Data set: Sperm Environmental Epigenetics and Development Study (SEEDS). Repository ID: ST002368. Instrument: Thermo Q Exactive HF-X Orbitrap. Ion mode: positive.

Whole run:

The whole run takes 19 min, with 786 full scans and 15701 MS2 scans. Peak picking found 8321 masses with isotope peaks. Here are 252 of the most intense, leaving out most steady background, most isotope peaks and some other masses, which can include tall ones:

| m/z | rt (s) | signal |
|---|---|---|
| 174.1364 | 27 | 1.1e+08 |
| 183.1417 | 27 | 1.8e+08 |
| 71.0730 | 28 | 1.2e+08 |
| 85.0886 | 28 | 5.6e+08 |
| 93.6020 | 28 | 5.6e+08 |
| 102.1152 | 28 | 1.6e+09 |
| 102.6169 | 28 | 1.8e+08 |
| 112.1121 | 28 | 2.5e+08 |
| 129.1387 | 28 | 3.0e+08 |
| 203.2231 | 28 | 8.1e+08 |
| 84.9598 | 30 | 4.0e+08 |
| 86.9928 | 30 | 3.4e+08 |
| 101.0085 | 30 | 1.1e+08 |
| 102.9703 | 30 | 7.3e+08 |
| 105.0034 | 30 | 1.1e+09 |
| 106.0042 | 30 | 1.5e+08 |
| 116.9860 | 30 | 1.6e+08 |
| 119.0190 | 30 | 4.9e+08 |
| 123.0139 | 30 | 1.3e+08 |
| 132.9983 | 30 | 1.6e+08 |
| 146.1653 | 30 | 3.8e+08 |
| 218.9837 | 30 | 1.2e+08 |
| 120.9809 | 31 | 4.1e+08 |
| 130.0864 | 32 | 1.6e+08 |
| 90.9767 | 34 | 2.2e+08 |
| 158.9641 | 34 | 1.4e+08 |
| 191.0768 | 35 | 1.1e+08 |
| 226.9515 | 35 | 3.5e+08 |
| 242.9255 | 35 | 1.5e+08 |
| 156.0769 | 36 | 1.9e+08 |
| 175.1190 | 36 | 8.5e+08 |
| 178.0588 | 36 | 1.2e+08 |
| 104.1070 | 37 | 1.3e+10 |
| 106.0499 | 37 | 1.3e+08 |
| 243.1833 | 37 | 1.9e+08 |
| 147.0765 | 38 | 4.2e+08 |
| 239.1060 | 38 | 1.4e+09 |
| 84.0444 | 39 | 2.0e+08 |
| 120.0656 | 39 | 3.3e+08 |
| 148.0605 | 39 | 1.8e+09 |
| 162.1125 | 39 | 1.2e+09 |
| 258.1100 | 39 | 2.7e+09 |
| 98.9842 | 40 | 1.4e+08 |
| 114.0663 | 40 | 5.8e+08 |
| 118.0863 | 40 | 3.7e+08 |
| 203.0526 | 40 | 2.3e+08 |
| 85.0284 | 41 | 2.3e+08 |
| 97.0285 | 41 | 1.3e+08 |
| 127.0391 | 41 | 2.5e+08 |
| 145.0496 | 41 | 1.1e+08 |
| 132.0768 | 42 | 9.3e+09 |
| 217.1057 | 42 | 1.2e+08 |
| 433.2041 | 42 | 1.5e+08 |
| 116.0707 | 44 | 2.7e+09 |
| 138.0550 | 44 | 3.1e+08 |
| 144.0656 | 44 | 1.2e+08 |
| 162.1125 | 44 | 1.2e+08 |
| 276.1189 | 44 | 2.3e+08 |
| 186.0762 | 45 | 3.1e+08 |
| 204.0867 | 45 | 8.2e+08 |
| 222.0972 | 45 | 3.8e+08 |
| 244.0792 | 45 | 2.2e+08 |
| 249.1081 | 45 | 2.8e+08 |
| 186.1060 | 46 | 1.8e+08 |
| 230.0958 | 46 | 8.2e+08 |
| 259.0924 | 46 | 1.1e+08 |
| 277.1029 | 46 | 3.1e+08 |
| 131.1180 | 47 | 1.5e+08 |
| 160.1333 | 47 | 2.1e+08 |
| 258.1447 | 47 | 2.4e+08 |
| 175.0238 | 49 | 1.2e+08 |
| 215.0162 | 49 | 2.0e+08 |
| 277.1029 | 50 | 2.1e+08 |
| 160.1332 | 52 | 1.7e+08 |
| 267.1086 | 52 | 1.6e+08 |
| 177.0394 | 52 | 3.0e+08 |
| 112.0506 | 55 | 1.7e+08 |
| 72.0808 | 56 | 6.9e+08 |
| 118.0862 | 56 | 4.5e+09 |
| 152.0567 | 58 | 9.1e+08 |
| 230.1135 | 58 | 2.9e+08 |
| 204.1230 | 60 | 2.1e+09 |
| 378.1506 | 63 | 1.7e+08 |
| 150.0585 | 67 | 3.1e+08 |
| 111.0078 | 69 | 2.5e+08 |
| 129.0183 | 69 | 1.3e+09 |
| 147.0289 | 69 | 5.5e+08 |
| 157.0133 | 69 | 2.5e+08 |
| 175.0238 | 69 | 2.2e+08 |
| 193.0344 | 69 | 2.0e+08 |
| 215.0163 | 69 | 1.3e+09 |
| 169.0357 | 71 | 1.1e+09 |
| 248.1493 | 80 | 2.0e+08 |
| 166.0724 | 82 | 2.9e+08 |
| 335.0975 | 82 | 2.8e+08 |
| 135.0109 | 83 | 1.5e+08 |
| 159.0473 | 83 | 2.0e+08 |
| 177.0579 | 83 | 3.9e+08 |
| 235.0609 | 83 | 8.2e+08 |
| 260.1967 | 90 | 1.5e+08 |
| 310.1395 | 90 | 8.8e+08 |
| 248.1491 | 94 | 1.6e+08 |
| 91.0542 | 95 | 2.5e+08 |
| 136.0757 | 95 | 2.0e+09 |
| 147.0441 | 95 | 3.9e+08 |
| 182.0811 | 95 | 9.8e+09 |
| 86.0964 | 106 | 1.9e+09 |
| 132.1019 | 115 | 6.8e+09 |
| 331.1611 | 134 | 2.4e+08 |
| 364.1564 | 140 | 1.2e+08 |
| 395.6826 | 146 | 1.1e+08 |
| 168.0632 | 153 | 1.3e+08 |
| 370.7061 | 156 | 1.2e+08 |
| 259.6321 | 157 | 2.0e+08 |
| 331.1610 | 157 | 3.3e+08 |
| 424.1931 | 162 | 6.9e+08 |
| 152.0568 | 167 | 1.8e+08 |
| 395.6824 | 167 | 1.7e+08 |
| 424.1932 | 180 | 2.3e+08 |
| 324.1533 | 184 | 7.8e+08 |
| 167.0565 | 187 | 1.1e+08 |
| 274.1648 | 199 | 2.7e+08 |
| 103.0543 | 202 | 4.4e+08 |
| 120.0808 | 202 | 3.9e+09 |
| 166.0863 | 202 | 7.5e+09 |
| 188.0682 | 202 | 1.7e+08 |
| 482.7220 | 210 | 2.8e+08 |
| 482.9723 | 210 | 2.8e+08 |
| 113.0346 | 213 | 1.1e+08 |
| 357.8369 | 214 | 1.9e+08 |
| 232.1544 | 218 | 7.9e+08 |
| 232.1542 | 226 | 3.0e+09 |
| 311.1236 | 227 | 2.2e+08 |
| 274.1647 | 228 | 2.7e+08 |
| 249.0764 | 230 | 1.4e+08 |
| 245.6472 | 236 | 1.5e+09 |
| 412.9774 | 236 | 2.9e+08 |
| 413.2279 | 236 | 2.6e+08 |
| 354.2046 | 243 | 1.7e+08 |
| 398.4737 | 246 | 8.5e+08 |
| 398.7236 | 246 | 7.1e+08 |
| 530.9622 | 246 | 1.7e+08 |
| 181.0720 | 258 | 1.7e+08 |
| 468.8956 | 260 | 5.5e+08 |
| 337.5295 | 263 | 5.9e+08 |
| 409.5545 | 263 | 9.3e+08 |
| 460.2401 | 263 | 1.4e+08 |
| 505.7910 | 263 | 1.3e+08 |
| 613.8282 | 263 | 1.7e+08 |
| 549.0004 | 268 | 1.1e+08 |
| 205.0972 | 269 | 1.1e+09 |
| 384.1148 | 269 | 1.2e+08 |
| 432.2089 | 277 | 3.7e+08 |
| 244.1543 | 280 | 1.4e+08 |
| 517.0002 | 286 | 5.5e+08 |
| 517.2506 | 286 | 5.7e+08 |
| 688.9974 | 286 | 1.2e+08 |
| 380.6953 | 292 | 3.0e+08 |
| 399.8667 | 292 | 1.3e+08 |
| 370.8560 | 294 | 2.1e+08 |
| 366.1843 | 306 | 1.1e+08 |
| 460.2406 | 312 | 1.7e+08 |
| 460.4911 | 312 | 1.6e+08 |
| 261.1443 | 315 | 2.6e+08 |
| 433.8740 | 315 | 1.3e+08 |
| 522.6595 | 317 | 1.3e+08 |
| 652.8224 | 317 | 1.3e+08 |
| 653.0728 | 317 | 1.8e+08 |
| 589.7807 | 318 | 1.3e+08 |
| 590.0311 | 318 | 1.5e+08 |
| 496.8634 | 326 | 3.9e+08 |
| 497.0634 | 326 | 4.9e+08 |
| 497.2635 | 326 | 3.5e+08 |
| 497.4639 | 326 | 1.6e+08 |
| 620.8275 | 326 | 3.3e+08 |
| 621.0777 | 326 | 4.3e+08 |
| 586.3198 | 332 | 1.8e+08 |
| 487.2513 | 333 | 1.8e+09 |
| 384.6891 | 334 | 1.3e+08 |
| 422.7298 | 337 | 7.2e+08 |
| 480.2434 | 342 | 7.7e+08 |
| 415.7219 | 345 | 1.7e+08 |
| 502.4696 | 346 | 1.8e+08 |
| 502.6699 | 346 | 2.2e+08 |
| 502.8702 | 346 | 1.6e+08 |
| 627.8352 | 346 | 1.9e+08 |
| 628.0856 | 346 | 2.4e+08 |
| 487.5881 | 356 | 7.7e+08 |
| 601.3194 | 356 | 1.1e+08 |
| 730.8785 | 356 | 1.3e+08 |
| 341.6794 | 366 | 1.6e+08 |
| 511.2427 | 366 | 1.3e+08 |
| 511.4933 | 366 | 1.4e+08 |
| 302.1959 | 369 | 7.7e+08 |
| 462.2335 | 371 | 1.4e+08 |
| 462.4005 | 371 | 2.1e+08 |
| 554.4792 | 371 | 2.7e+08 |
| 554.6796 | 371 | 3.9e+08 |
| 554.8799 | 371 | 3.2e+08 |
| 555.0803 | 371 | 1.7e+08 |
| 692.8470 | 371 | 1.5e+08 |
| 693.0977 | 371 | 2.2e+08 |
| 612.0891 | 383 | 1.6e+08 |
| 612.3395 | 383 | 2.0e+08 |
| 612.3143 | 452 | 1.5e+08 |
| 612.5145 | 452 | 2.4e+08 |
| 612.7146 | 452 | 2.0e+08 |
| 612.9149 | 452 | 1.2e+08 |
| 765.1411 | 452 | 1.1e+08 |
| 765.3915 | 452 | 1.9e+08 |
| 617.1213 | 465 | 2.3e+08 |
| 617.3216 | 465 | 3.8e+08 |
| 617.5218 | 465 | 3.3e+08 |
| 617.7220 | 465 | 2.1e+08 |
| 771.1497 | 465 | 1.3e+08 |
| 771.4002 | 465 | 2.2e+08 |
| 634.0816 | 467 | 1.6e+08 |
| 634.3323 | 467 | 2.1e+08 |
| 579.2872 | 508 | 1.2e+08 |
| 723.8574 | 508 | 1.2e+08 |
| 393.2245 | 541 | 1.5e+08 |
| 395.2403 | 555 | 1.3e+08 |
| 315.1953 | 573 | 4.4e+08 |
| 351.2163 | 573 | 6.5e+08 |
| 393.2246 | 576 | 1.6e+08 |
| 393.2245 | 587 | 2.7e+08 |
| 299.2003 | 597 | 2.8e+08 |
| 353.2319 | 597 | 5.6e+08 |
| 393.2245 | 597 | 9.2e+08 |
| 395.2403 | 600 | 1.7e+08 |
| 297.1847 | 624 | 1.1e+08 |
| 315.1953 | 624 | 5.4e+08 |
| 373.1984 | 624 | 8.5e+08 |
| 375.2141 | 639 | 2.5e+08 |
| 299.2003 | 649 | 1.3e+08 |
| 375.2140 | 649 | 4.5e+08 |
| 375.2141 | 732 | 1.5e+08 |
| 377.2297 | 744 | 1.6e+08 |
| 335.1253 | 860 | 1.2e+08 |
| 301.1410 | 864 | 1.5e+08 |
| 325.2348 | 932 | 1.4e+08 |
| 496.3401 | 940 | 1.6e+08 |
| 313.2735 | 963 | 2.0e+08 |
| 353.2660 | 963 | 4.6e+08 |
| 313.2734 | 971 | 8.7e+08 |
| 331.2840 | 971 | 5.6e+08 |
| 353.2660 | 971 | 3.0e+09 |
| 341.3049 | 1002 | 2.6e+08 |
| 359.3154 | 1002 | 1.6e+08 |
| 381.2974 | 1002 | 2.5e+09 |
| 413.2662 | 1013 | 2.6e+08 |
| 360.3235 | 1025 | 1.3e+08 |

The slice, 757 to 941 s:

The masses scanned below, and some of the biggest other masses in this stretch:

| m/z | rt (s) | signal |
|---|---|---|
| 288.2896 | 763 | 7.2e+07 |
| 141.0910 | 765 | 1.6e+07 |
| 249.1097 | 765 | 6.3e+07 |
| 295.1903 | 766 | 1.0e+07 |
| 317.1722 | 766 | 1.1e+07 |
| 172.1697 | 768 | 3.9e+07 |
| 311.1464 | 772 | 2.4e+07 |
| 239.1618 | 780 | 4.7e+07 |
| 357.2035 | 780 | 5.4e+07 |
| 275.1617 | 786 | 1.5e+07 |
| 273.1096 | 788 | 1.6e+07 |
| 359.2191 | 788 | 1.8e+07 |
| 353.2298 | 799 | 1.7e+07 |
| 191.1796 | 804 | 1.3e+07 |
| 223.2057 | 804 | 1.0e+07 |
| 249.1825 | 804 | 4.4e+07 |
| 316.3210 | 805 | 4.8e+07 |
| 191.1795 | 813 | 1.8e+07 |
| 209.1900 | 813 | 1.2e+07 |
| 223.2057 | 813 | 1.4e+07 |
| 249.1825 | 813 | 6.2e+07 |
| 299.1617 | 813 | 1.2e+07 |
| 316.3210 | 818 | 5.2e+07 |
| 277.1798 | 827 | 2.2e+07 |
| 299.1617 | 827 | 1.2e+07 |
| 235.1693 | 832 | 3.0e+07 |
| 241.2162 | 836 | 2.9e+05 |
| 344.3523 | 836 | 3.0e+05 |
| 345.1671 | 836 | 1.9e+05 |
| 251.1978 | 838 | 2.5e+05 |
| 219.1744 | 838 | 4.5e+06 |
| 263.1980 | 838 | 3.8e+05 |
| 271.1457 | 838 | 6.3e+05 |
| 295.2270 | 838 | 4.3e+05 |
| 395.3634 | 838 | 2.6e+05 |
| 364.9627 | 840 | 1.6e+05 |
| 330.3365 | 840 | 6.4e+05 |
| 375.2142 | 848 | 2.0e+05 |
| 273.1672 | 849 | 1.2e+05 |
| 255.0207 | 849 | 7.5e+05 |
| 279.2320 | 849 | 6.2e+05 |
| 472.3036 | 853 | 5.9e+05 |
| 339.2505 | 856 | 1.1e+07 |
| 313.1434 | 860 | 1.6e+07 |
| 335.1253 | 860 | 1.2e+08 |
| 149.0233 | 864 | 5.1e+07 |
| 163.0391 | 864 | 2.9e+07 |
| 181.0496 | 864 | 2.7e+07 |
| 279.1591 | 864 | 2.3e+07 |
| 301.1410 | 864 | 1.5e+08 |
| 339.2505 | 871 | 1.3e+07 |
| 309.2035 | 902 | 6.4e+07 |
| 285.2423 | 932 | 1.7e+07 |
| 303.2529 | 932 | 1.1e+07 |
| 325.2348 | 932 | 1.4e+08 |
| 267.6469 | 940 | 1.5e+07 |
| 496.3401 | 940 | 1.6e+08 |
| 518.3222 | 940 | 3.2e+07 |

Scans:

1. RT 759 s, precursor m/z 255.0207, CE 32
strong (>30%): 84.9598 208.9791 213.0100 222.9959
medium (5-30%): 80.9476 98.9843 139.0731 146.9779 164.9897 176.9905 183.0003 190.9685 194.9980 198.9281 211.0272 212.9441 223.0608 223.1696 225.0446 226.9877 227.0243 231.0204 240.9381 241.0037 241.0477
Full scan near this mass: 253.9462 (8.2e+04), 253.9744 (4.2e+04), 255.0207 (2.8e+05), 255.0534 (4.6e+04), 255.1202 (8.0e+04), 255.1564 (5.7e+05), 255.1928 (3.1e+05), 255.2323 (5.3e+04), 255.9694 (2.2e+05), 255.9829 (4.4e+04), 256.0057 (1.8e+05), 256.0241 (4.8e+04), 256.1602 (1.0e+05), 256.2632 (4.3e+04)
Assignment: Likely calcium adduct ion: CaC6H15O6S+. Confidence 0.57. The spectrum may be mixed.

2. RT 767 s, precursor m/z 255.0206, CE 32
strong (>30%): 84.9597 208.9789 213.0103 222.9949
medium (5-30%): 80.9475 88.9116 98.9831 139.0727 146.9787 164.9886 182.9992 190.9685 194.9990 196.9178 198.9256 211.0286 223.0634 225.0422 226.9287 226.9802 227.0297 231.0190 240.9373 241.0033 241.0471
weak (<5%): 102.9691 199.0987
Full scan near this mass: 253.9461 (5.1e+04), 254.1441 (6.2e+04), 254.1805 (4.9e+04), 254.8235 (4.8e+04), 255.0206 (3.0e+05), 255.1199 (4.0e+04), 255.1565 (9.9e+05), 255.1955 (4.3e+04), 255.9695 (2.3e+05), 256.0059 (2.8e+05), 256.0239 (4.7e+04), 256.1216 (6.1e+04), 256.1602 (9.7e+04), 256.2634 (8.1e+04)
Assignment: Likely calcium adduct ion: CaC6H15O6S+. Confidence 0.57. The spectrum may be mixed.

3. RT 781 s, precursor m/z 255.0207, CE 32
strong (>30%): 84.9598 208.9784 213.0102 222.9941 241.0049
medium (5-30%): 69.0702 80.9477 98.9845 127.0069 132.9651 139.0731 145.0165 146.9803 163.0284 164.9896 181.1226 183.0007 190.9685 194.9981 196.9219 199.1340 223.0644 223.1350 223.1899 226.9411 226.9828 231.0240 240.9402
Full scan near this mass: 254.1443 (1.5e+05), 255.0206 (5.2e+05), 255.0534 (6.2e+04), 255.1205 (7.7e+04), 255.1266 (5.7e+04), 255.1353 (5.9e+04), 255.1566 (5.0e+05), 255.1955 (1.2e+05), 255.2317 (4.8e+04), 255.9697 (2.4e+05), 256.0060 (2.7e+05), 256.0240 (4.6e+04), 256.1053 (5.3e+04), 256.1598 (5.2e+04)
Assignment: Likely calcium adduct ion: CaC6H15O6S+. Confidence 0.57. The spectrum may be mixed.

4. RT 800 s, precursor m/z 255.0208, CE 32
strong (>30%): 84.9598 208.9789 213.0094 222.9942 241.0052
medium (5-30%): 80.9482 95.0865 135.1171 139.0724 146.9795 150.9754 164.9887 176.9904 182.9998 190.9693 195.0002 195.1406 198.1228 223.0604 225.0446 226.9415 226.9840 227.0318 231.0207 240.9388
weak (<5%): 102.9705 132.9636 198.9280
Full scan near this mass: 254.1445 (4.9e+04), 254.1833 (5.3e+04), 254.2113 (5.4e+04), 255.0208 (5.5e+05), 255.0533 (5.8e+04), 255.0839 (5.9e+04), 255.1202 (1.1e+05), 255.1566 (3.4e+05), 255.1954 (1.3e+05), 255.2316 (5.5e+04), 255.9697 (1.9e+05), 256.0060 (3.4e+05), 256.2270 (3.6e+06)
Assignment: Likely calcium adduct ion: CaC6H15O6S+. Confidence 0.57. The spectrum may be mixed.

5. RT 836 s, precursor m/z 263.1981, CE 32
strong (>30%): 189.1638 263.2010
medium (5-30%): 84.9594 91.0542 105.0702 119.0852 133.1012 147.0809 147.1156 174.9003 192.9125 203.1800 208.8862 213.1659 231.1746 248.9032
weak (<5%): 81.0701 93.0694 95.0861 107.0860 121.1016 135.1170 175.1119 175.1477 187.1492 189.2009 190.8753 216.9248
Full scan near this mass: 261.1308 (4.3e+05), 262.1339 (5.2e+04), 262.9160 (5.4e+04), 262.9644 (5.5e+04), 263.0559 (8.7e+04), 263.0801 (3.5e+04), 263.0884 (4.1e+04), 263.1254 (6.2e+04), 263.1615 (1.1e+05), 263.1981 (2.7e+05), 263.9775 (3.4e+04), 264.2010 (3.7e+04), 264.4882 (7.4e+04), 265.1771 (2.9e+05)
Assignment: Tentative composition C17H27O2+. Confidence 0.78. The spectrum may be mixed.
Assigned peaks: 263.2010: C17H27O2+ (precursor) | 231.1746: C16H23O+ (CH4O lost) | 203.1800: C15H23+ (C2H4O2 lost) | 189.1638: C14H21+ (C3H6O2 lost) | 187.1492: C14H19+ (C3H8O2 lost) | 175.1477: C13H19+ (C4H8O2 lost) | 175.1119: C12H15O+ (C5H12O lost) | 147.0809: C10H11O+ | 135.1170: C10H15+ | 133.1012: C10H13+ | 121.1016: C9H13+ | 119.0852: C9H11+ | 107.0860: C8H11+ | 105.0702: C8H9+ | 95.0861: C7H11+ | 93.0694: C7H9+ | 91.0542: C7H7+ | 81.0701: C6H9+

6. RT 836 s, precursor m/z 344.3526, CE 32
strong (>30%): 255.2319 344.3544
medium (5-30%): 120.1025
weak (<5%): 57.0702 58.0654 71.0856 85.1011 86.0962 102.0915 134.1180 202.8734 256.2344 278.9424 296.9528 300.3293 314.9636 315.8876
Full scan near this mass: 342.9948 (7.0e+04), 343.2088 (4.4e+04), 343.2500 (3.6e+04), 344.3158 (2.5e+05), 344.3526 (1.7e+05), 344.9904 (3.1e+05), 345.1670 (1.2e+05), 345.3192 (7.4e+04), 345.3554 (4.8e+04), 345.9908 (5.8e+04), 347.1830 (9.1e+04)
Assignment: Low-mass fragments fit 120.1025 C5H14NO2+. Formula candidates: C21H46NO2+, score 0.23. The spectrum may be mixed.

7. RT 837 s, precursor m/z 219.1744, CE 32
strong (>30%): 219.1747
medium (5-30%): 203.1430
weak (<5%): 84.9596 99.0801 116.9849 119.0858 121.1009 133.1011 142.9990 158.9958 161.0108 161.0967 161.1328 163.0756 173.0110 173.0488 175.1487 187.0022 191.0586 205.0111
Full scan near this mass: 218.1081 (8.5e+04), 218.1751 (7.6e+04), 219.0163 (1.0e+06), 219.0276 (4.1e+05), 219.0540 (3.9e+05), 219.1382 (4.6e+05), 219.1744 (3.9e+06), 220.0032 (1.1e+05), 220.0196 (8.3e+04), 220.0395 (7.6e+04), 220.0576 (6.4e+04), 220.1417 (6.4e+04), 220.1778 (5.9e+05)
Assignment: Likely formula C15H22O ([M+H]+, ion C15H23O+). Confidence 0.85.
Assigned peaks: 219.1747: C15H23O+ (precursor) | 203.1430: C14H19O+ (CH4 lost) | 161.1328: C12H17+ (C3H6O lost) | 161.0967: C11H13O+ (C4H10 lost) | 133.1011: C10H13+ (C5H10O lost) | 121.1009: C9H13+ (C6H10O lost) | 119.0858: C9H11+ | 99.0801: C6H11O+

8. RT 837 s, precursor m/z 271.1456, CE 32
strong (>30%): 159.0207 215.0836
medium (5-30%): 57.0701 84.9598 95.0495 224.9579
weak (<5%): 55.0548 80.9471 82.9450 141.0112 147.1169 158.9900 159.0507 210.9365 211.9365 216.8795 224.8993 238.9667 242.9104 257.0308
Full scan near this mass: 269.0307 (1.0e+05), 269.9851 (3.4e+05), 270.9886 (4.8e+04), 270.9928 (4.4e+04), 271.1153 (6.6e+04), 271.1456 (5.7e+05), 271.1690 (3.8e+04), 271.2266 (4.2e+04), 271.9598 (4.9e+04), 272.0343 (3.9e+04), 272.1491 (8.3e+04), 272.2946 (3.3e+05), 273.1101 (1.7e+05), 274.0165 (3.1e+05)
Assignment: Likely formula C14H23O3P ([M+H]+, ion C14H24O3P+). Confidence 0.86. Class: Benzene and substituted derivatives.
Candidates for C14H23O3P [M+H]+, with the chance of each: (2,4-ditert-butylphenyl) dihydrogen phosphite, CC(C)(C)c1ccc(OP(O)O)c(C(C)(C)C)c1 0.36 | none of these 0.64
Assigned peaks: 215.0836: C10H16O3P+ (C4H8 lost) | 159.0207: C6H8O3P+ | 57.0701: C4H9+

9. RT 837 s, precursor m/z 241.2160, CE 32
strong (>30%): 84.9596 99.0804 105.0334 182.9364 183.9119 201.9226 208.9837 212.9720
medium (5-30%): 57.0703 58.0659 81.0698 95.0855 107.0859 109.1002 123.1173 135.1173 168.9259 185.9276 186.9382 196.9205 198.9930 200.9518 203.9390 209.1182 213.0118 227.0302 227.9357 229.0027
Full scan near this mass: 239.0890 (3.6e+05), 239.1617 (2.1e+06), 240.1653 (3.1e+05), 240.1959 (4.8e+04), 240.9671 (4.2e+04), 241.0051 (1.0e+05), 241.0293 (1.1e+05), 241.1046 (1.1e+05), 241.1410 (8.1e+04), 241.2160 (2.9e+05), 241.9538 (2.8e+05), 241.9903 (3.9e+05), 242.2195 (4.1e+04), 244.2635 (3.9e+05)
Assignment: Likely formula C15H28O2 ([M+H]+, ion C15H29O2+). Much of the strong signal is not assigned to this ion. The spectrum may be mixed.

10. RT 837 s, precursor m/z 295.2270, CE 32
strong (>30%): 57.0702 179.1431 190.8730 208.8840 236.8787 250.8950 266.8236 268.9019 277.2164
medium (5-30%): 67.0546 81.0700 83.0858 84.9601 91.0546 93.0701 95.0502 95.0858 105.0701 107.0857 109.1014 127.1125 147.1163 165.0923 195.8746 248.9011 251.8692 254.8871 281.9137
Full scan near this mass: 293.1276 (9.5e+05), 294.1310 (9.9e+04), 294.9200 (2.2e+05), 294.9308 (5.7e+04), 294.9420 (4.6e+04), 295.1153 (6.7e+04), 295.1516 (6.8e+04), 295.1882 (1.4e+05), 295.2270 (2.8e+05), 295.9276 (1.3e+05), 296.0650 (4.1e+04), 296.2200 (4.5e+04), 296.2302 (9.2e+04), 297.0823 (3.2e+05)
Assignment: Mass differences fit H2O to 277.2164. Low-mass fragments fit 147.1163 C11H15+, 109.1014 C8H13+, 107.0857 C8H11+, 105.0701 C8H9+, 95.0858 C7H11+, 93.0701 C7H9+, 91.0546 C7H7+, 83.0858 C6H11+, 81.0700 C6H9+, 67.0546 C5H7+, 57.0702 C4H9+. The spectrum may be mixed.

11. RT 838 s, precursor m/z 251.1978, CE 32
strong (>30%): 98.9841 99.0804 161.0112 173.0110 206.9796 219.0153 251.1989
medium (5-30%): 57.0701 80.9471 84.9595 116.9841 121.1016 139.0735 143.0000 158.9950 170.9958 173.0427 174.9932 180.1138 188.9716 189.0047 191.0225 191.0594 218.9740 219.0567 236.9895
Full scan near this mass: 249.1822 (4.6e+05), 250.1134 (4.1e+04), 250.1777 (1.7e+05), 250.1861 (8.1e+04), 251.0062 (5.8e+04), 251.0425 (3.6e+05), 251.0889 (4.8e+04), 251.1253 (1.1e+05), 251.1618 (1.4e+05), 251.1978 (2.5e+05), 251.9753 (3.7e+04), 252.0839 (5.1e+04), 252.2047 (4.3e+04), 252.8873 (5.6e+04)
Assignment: Low-mass fragments fit 99.0804 C6H11O+, 57.0701 C4H9+. The spectrum may be mixed.

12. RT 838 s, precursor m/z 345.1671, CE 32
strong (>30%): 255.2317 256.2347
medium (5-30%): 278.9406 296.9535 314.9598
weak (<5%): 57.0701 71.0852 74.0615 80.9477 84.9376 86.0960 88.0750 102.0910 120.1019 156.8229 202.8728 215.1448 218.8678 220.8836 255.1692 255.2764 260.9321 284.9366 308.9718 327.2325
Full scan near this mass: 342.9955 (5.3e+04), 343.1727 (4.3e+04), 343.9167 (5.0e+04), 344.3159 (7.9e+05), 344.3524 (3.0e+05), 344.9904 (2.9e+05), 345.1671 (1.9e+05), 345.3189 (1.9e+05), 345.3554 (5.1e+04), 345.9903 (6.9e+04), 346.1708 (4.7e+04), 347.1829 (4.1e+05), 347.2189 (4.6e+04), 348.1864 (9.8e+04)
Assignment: Tentative composition C18H26NaO5+. This ion alone may not settle the call. Much of the strong signal is not assigned to this ion. The spectrum may be mixed.

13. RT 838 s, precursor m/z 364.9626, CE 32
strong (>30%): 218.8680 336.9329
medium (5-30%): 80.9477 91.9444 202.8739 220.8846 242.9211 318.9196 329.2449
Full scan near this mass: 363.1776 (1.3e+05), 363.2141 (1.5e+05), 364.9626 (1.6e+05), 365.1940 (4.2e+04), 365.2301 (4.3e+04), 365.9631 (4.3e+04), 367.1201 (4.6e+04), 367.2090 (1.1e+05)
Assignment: Likely inorganic or metal-containing ion. Confidence 0.80.

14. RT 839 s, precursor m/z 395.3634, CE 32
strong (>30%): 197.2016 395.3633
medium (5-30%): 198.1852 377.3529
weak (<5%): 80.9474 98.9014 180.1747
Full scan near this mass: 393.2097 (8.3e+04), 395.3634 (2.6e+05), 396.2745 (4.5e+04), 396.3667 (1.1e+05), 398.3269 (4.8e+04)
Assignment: Tentative composition C24H47N2O2+. Confidence 0.78.
Assigned peaks: 395.3633: C24H47N2O2+ (precursor) | 377.3529: C24H45N2O+ (H2O lost) | 198.1852: C12H24NO+ | 197.2016: C12H25N2+ | 180.1747: C12H22N+

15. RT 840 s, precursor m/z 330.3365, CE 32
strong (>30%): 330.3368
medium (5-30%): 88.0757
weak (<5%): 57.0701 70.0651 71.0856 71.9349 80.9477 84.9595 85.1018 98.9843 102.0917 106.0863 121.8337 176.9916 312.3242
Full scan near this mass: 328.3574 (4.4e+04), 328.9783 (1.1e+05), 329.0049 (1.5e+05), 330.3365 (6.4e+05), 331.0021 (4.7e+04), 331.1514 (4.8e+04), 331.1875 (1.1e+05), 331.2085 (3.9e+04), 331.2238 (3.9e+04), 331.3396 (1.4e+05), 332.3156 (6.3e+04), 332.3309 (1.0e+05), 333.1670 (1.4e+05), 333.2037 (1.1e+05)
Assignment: Composition C20H44NO2+; not identified further. Confidence 0.97. Class: Fatty Acyls.
Assigned peaks: 330.3368: C20H44NO2+ (precursor) | 85.1018: C6H13+ | 71.0856: C5H11+ | 57.0701: C4H9+

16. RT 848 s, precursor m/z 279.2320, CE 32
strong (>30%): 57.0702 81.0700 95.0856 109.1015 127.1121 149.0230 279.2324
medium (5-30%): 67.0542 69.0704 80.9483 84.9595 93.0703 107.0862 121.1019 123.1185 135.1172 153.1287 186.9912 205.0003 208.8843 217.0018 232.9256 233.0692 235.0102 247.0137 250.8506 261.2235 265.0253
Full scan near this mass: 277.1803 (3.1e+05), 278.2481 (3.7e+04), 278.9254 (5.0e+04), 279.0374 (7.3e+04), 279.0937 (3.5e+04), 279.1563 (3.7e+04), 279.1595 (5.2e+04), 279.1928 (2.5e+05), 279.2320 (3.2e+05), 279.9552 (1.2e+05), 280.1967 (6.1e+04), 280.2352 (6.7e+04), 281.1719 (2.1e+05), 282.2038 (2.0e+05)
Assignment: Composition C18H31O2+; not identified further. Confidence 1.00.
Assigned peaks: 279.2324: C18H31O2+ (precursor) | 135.1172: C10H15+ | 127.1121: C8H15O+ | 121.1019: C9H13+ | 109.1015: C8H13+ | 107.0862: C8H11+ | 95.0856: C7H11+ | 93.0703: C7H9+ | 81.0700: C6H9+ | 69.0704: C5H9+ | 67.0542: C5H7+ | 57.0702: C4H9+

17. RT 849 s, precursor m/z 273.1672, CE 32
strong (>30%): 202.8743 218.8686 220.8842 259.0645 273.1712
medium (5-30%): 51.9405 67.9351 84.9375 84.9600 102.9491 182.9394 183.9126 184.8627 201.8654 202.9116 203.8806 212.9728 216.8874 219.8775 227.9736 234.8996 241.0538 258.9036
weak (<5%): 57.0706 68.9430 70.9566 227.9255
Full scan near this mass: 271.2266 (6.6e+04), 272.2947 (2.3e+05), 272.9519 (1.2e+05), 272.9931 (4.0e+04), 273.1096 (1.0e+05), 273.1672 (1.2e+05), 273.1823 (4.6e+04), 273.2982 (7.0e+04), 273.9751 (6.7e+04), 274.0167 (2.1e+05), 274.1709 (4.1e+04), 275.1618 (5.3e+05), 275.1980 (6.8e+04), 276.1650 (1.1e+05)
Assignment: Likely inorganic or metal-containing ion. Confidence 0.80. The spectrum may be mixed.

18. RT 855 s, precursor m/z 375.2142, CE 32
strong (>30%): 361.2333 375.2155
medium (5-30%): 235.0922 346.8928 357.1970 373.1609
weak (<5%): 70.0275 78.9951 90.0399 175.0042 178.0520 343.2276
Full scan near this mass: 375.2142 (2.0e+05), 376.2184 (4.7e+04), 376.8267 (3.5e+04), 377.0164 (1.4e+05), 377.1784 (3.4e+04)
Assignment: Tentative composition C20H32NaO5+. A better scan would help confirm this.

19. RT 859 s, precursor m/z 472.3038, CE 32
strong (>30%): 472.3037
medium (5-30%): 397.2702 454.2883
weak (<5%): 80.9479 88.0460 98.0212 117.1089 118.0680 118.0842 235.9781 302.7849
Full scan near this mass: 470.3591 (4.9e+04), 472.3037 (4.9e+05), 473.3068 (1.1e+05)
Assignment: Composition C26H43NNaO5+; not identified further. A better scan would help confirm this.

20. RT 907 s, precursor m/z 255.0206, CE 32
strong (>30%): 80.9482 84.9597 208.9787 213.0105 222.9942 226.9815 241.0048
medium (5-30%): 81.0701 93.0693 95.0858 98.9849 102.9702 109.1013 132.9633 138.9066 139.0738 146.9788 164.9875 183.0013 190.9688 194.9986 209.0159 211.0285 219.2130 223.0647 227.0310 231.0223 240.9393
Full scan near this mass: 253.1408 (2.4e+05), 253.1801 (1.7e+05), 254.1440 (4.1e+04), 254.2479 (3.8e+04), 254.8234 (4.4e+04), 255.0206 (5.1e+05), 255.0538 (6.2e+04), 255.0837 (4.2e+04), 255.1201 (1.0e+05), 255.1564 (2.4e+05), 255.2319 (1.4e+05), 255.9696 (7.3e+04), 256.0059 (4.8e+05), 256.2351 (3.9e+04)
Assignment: Likely calcium adduct ion: CaC6H15O6S+. Confidence 0.57. The spectrum may be mixed.

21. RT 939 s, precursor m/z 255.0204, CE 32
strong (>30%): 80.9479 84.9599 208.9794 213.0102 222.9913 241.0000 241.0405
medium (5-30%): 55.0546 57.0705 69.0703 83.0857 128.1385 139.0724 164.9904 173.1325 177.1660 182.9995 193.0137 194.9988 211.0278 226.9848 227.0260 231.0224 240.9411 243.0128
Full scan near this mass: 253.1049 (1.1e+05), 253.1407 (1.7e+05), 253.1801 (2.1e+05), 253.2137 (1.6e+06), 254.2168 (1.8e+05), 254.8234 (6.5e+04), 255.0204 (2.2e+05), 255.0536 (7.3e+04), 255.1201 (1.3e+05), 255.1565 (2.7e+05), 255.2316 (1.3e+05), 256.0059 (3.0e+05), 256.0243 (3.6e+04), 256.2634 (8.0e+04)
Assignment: Likely calcium adduct ion: CaC6H15O6S+. Confidence 0.57. The spectrum may be mixed.

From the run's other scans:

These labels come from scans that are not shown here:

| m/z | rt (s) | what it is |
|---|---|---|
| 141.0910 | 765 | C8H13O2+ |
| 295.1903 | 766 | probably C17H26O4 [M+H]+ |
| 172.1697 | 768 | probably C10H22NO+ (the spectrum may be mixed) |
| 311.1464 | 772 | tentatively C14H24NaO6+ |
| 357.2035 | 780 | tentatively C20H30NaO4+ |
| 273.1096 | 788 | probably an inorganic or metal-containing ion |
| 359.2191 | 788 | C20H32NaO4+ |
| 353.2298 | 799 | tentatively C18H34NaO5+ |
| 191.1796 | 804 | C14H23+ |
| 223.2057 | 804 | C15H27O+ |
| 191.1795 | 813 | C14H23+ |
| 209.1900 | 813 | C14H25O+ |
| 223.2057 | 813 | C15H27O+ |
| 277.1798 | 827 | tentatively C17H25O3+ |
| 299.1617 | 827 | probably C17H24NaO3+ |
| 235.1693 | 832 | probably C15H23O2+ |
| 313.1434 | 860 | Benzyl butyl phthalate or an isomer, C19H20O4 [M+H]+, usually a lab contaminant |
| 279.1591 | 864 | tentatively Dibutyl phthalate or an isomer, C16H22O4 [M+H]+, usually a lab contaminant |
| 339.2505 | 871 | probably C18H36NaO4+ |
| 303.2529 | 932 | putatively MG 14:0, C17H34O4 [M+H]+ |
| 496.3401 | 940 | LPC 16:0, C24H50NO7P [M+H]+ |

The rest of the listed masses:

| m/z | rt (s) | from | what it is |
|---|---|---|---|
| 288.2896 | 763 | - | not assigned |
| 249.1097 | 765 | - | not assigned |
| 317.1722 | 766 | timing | probably [M+Na]+ of the molecule that gives 295.1903 (C17H26O4) |
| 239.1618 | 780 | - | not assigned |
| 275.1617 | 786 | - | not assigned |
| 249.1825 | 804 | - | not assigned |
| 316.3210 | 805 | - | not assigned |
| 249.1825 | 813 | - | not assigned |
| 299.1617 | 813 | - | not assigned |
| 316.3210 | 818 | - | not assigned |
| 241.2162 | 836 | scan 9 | probably C15H28O2 [M+H]+ (the spectrum may be mixed) |
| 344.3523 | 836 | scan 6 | not assigned |
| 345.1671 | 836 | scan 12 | tentatively C18H26NaO5+ (the spectrum may be mixed) |
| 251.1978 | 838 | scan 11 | not assigned |
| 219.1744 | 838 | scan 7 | probably C15H22O [M+H]+ |
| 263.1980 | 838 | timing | probably [M+Na]+ of the molecule that gives 241.2162 (C15H28O2) |
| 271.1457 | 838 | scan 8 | probably C14H23O3P [M+H]+ |
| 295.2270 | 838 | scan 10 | not assigned |
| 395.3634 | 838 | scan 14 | tentatively C24H47N2O2+ |
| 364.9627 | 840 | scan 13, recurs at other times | probably an inorganic or metal-containing ion (perhaps background, or a peak's tail) |
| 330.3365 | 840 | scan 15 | C20H44NO2+ |
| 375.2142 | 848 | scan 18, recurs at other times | tentatively C20H32NaO5+ (perhaps background, or a peak's tail) |
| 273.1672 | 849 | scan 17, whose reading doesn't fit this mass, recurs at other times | not assigned (perhaps background, or a peak's tail) |
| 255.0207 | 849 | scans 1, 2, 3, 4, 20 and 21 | probably a calcium adduct ion |
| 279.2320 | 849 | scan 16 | C18H31O2+ |
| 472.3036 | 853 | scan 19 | probably C26H43NNaO5+ |
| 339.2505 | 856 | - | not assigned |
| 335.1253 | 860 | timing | probably [M+Na]+ of the molecule that gives 313.1434 (Benzyl butyl phthalate or an isomer), usually a lab contaminant |
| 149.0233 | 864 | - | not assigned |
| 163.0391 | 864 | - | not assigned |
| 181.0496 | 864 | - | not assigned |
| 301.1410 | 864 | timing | probably [M+Na]+ of the molecule that gives 279.1591 (tentatively Dibutyl phthalate or an isomer), usually a lab contaminant |
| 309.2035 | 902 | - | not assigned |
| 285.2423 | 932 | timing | probably [M+H-H2O]+ of the molecule that gives 303.2529 (putatively MG 14:0) |
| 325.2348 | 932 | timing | probably [M+Na]+ of the molecule that gives 303.2529 (putatively MG 14:0) |
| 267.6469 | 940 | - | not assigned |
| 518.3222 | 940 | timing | probably [M+Na]+ of the molecule that gives 496.3401 (LPC 16:0) |

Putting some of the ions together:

- At 766 s, 2 masses probably come from one molecule, C17H26O4: 295.1903 [M+H]+ and 317.1722 [M+Na]+.
- At 836 s, 2 masses probably come from one molecule, C15H28O2: 241.2162 [M+H]+ and 263.1980 [M+Na]+.
- At 860 s, 2 masses probably come from one molecule, Benzyl butyl phthalate or an isomer (C19H20O4), usually a lab contaminant: 313.1434 [M+H]+ and 335.1253 [M+Na]+.
- At 864 s, 2 masses probably come from one molecule, tentatively Dibutyl phthalate or an isomer (C16H22O4), usually a lab contaminant: 279.1591 [M+H]+ and 301.1410 [M+Na]+.
- At 932 s, 3 masses probably come from one molecule, putatively MG 14:0 (C17H34O4): 303.2529 [M+H]+, 325.2348 [M+Na]+ and 285.2423 [M+H-H2O]+.
- At 940 s, 2 masses probably come from one molecule, LPC 16:0 (C24H50NO7P): 496.3401 [M+H]+ and 518.3222 [M+Na]+.